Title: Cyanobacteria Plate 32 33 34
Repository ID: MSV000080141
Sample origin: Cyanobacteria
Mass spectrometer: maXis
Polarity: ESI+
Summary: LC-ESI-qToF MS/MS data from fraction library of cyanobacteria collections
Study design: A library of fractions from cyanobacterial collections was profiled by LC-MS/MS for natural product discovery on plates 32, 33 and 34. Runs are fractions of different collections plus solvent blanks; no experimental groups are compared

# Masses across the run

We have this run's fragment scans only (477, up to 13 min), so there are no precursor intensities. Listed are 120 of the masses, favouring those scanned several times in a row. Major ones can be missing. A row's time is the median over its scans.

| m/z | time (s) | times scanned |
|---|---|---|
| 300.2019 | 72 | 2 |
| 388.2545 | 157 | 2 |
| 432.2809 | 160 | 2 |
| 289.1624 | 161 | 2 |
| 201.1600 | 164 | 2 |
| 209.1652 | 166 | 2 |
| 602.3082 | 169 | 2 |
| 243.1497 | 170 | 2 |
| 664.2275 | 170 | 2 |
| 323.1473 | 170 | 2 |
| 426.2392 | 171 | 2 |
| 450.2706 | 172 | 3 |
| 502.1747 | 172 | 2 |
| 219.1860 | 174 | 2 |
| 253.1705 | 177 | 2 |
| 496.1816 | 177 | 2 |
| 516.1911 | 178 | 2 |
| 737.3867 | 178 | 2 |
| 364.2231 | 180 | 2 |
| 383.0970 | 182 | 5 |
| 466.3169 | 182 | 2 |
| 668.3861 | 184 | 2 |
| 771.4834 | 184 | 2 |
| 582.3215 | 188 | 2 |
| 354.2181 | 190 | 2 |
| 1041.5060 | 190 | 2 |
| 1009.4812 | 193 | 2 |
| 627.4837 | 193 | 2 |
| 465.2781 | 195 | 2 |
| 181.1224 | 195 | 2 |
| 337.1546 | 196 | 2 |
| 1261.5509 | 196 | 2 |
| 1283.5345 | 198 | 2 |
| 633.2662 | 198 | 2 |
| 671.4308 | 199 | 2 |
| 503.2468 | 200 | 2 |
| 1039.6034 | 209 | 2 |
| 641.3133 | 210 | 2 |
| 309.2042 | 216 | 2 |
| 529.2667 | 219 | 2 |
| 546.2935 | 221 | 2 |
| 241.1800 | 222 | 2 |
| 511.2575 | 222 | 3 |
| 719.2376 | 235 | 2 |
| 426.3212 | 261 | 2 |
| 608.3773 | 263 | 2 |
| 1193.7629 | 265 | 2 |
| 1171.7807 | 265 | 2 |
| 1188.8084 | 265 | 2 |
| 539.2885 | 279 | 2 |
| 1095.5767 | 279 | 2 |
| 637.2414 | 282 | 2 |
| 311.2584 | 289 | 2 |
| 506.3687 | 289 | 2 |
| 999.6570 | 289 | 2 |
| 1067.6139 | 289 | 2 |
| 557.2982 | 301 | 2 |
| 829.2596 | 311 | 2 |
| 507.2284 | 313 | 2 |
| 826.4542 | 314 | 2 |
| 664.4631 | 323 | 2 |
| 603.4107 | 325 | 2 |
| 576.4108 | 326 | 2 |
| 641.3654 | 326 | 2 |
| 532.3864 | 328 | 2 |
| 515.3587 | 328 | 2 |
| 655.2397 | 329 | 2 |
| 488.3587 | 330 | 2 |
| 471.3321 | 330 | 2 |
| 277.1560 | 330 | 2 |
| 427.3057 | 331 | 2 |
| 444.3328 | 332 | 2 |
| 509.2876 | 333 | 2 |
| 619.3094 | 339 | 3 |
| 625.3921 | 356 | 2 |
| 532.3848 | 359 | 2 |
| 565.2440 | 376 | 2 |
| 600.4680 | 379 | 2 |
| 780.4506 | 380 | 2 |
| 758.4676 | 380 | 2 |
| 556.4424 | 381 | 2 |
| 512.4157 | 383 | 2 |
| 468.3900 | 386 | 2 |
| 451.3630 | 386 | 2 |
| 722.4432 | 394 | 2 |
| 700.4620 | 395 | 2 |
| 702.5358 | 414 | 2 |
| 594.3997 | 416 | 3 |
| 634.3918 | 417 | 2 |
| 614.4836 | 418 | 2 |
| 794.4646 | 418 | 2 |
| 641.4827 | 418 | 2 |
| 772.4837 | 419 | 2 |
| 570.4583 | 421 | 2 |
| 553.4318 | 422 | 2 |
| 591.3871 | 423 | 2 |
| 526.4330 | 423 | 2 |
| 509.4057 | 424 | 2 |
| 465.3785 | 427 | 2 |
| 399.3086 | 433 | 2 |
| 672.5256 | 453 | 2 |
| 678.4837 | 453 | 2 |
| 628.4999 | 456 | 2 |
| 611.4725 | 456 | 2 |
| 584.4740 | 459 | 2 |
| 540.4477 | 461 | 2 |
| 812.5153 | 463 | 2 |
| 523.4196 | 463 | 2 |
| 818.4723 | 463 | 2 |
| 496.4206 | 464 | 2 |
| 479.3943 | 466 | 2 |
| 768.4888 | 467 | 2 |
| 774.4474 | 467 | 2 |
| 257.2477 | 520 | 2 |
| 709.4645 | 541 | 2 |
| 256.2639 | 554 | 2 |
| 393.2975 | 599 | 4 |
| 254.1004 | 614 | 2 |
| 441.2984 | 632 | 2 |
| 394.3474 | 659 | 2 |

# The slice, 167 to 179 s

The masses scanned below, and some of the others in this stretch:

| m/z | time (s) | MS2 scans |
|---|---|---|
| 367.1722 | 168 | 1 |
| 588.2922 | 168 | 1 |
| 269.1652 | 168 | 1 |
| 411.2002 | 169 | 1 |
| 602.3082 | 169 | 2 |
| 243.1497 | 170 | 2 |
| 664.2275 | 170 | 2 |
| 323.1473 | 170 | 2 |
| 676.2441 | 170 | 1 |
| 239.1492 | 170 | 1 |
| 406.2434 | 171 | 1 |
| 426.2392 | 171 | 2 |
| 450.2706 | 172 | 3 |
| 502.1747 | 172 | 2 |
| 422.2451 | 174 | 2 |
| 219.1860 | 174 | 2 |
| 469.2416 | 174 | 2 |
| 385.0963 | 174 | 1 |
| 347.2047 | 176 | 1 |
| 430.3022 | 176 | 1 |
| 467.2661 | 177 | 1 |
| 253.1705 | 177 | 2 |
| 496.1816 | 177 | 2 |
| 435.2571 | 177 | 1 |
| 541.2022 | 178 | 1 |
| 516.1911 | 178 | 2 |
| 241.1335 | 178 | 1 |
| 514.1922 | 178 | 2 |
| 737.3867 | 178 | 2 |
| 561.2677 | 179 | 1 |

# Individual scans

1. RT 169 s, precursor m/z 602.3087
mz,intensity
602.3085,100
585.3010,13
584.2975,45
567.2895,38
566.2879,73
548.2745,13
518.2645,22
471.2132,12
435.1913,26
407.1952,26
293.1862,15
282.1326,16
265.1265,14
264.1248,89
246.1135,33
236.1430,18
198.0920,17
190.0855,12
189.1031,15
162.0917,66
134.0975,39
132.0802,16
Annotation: Best formula C30H38F3N7O3 as [M+H]+; not identified further.
Peaks: 132.0802 = C9H10N+ | 134.0975 = C6H13FNO+ | 293.1862 = C16H25N2O3+ | 548.2745 = C30H33F3N7+ loss of 3 H2O | 566.2879 = C30H35F3N7O+ loss of 2 H2O | 567.2895 = C30H37F2N6O3+ loss of H2FN | 584.2975 = C30H37F3N7O2+ loss of H2O | 602.3085 = precursor

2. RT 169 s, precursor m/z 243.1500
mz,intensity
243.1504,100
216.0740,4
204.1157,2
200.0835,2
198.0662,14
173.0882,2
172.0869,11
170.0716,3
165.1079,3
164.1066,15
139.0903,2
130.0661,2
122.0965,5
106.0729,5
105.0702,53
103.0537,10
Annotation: Likely formula C15H18N2O ([M+H]+, ion C15H19N2O+). This scan alone may not settle the call. Confidence 0.80.
Peaks: 103.0537 = C8H7+ | 105.0702 = C8H9+ | 122.0965 = C8H12N+ | 130.0661 = C9H8N+ | 164.1066 = C10H14NO+ loss of C5H5N | 243.1504 = precursor

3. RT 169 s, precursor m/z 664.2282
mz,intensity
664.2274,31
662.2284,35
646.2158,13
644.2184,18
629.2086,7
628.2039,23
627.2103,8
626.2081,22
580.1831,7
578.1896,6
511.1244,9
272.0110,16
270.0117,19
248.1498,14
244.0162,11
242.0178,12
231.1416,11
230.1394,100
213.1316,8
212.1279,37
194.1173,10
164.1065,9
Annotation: Losses from the precursor: H2O to 646.2158, HF to 644.2184, 2 H2O to 628.2039.

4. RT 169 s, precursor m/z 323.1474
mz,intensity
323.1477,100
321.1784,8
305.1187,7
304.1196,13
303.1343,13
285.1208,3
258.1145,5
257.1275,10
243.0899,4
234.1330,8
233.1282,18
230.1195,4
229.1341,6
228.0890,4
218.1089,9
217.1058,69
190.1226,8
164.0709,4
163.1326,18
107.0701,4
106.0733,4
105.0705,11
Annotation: Best ion formula, uncertain: C17H23O6+. The call may need more than this one scan.

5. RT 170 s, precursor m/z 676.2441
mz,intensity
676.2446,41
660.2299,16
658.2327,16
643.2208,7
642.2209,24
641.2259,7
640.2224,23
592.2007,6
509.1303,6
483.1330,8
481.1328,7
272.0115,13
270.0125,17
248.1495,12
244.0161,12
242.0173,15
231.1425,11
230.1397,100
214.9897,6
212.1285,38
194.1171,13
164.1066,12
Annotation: Losses from the precursor: H2O to 658.2327, 2 H2O to 640.2224.

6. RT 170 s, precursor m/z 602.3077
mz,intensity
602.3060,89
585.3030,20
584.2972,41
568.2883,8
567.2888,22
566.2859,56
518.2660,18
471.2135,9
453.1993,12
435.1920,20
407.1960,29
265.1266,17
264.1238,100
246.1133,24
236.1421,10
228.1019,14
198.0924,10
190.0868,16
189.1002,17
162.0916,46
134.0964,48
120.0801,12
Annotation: Losses from the precursor: H2O to 584.2972, 2 H2O to 566.2859. Small ions: 134.0964 C9H12N+, 120.0801 C8H10N+.

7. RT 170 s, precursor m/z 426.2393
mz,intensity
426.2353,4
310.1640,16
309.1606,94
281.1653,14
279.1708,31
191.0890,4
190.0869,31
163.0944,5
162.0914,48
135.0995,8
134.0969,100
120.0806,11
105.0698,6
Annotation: Likely formula C24H31N3O4 ([M+H]+, ion C24H32N3O4+). Confidence 0.99. Likely class: Carboxylic acids and derivatives.
Possible structures for C24H31N3O4 [M+H]+ (probability): CC(C)C(NC(=O)C(Cc1ccccc1)N(C)C(=O)C(N)Cc1ccccc1)C(=O)O (in silico) (0.18) | not listed (0.82)
Peaks: 105.0698 = C8H9+ | 120.0806 = C8H10N+ | 134.0969 = C9H12N+ | 162.0914 = C10H12NO+ | 190.0869 = C11H12NO2+ | 279.1708 = C15H23N2O3+ | 281.1653 = C18H21N2O+ | 309.1606 = C19H21N2O2+ | 426.2353 = precursor

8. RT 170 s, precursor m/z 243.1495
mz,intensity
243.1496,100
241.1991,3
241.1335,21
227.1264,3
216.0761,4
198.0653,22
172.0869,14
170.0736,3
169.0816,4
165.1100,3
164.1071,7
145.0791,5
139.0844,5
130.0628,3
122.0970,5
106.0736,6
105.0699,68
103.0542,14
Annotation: Likely formula C15H18N2O ([M+H]+, ion C15H19N2O+). This scan alone may not settle the call. Confidence 0.80.
Peaks: 103.0542 = C8H7+ | 105.0699 = C8H9+ | 122.0970 = C8H12N+ | 164.1071 = C10H14NO+ loss of C5H5N | 243.1496 = precursor

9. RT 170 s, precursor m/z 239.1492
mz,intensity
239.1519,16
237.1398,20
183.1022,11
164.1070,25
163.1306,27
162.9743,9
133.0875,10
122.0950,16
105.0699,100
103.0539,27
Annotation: Formula candidates: C10H23O6+, score 0.29.

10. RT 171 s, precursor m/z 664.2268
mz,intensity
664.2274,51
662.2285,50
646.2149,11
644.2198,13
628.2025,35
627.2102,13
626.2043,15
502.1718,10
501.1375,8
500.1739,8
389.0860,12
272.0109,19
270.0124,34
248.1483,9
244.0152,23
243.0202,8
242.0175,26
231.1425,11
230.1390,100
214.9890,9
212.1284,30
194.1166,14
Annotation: Losses from the precursor: H2O to 646.2149, HF to 644.2198, 2 H2O to 628.2025, C6H10O5 to 502.1718.

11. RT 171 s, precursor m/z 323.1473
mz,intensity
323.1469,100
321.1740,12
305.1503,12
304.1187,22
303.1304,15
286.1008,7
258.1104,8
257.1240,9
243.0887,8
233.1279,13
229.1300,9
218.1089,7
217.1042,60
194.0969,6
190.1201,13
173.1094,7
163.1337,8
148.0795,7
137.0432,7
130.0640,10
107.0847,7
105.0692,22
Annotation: Small ions: 163.1337 C8H19O3+, 105.0692 C8H9+.

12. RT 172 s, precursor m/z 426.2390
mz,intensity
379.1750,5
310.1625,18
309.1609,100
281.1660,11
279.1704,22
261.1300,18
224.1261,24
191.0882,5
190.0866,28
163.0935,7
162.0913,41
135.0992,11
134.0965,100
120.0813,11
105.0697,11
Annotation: Likely formula C24H31N3O4 ([M+H]+, ion C24H32N3O4+). Confidence 0.99. Likely class: Carboxylic acids and derivatives.
Possible structures for C24H31N3O4 [M+H]+ (probability): CC(C)C(NC(=O)C(Cc1ccccc1)N(C)C(=O)C(N)Cc1ccccc1)C(=O)O (in silico) (0.18) | not listed (0.82)
Peaks: 105.0697 = C8H9+ | 120.0813 = C8H10N+ | 134.0965 = C9H12N+ | 162.0913 = C10H12NO+ | 190.0866 = C11H12NO2+ | 279.1704 = C15H23N2O3+ | 281.1660 = C18H21N2O+ | 309.1609 = C19H21N2O2+

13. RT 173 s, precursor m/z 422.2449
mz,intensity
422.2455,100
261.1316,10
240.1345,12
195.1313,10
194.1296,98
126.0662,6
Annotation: Best ion formula, uncertain: C25H32N3O3+. Another ion of the same compound would help confirm this. Confidence 0.59.
Peaks: 126.0662 = C5H8N3O+ | 194.1296 = C10H16N3O+ | 240.1345 = C11H18N3O3+ | 422.2455 = precursor

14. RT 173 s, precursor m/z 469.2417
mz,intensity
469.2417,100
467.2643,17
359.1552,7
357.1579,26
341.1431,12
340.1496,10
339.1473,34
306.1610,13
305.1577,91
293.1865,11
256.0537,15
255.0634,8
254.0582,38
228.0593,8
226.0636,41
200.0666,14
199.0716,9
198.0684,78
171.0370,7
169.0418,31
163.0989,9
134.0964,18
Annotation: Small ions: 134.0964 C9H12N+.

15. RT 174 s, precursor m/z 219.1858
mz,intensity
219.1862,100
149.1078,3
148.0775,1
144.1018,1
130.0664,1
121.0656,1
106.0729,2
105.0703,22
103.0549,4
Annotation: Likely formula C14H22N2 ([M+H]+, ion C14H23N2+). Confidence 0.89. Likely class: Benzene and substituted derivatives.
Peaks: 103.0549 = C8H7+ | 105.0703 = C8H9+ | 149.1078 = C9H13N2+ loss of C5H10 | 219.1862 = precursor

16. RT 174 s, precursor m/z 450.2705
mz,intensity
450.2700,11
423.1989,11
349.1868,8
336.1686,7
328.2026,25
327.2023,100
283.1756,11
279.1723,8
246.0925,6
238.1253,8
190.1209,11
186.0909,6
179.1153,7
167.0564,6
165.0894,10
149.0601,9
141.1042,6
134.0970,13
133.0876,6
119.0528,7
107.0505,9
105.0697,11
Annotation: Small ions: 134.0970 C9H12N+, 105.0697 C8H9+.

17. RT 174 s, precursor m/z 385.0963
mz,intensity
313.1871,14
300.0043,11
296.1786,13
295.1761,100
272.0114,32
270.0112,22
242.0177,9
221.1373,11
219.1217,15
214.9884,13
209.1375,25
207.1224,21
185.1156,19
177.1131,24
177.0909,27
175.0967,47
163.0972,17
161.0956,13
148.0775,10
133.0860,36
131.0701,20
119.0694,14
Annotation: Small ions: 119.0694 C5H11O3+.

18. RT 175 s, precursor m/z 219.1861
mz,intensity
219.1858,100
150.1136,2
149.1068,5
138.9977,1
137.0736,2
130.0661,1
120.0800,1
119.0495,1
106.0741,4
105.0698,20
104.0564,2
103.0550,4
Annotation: Likely formula C14H22N2 ([M+H]+, ion C14H23N2+). Confidence 0.88. Likely class: Benzene and substituted derivatives.
Peaks: 103.0550 = C8H7+ | 105.0698 = C8H9+ | 120.0800 = C8H10N+ loss of C6H13N | 149.1068 = C9H13N2+ loss of C5H10 | 219.1858 = precursor

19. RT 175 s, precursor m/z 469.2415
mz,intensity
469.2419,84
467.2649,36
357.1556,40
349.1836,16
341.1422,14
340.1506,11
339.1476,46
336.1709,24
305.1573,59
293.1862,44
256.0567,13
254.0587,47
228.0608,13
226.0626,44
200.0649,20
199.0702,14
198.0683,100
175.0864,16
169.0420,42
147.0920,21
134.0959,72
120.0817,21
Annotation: Small ions: 134.0959 C9H12N+, 120.0817 C8H10N+.

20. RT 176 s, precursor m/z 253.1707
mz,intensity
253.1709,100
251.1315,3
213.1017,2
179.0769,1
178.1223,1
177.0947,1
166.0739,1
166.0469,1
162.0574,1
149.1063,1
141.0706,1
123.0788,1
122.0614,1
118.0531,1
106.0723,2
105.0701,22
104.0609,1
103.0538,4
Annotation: Likely formula C17H20N2 ([M+H]+, ion C17H21N2+). This scan alone may not settle the call. Confidence 0.84.
Peaks: 103.0538 = C8H7+ | 105.0701 = C8H9+ | 141.0706 = C11H9+ | 149.1063 = C9H13N2+ | 253.1709 = precursor

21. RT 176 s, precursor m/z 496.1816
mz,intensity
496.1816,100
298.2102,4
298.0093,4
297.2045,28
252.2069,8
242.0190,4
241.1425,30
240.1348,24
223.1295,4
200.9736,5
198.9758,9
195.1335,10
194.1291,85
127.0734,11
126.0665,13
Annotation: Best ion formula, uncertain: C23H35BrN3O4+. Another ion of the same compound would help confirm this. Confidence 0.74.
Peaks: 126.0665 = C5H8N3O+ | 194.1291 = C10H16N3O+ | 198.9758 = C8H8BrO+ | 240.1348 = C11H18N3O3+ | 241.1425 = C13H21O4+ | 252.2069 = C14H26N3O+ | 496.1816 = precursor

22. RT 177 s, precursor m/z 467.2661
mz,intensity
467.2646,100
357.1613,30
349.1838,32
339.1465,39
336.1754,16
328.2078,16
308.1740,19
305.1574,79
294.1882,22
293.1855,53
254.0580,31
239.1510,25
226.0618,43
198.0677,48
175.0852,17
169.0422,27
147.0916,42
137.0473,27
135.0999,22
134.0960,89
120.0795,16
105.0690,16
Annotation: The ion is C26H35N4O4+. Another ion of the same compound would help confirm this. Confidence 0.95.
Peaks: 105.0690 = C8H9+ | 134.0960 = C9H12N+ | 137.0473 = C7H7NO2+• | 147.0916 = C9H11N2+ | 198.0677 = C13H10O2+• | 226.0618 = C12H8N3O2+ | 239.1510 = C11H19N4O2+ | 293.1855 = C16H25N2O3+ | 308.1740 = C19H22N3O+ | 328.2078 = C24H26N+ | 336.1754 = C25H22N+ | 357.1613 = C23H21N2O2+ | 467.2646 = precursor

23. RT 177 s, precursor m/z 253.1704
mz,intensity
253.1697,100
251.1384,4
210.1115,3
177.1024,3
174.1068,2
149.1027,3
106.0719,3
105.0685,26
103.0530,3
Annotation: The ion is C17H21N2+. This scan alone may not settle the call.

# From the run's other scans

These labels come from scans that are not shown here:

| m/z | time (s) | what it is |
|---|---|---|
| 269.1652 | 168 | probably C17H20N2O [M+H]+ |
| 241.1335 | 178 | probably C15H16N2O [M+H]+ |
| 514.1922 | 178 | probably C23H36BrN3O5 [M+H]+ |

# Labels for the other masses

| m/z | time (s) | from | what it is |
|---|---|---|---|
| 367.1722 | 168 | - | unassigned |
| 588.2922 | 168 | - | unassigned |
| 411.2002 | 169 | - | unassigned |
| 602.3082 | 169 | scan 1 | probably C30H38F3N7O3 [M+H]+ |
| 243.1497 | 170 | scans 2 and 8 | probably C15H18N2O [M+H]+ |
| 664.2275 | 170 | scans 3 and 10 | unassigned |
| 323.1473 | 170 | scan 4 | tentatively C17H23O6+ |
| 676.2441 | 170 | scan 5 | unassigned |
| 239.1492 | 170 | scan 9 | unassigned |
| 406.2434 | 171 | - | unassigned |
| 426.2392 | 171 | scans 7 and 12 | probably C24H31N3O4 [M+H]+ |
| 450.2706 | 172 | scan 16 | unassigned |
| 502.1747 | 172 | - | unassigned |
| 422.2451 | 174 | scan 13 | tentatively C25H32N3O3+ |
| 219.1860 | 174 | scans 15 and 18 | probably C14H22N2 [M+H]+ |
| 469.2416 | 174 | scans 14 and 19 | unassigned |
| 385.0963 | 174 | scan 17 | unassigned |
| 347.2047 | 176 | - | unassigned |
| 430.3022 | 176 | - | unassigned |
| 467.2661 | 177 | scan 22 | probably C26H35N4O4+ |
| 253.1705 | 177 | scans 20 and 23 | probably C17H20N2 [M+H]+ |
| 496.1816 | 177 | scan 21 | tentatively C23H35BrN3O4+ |
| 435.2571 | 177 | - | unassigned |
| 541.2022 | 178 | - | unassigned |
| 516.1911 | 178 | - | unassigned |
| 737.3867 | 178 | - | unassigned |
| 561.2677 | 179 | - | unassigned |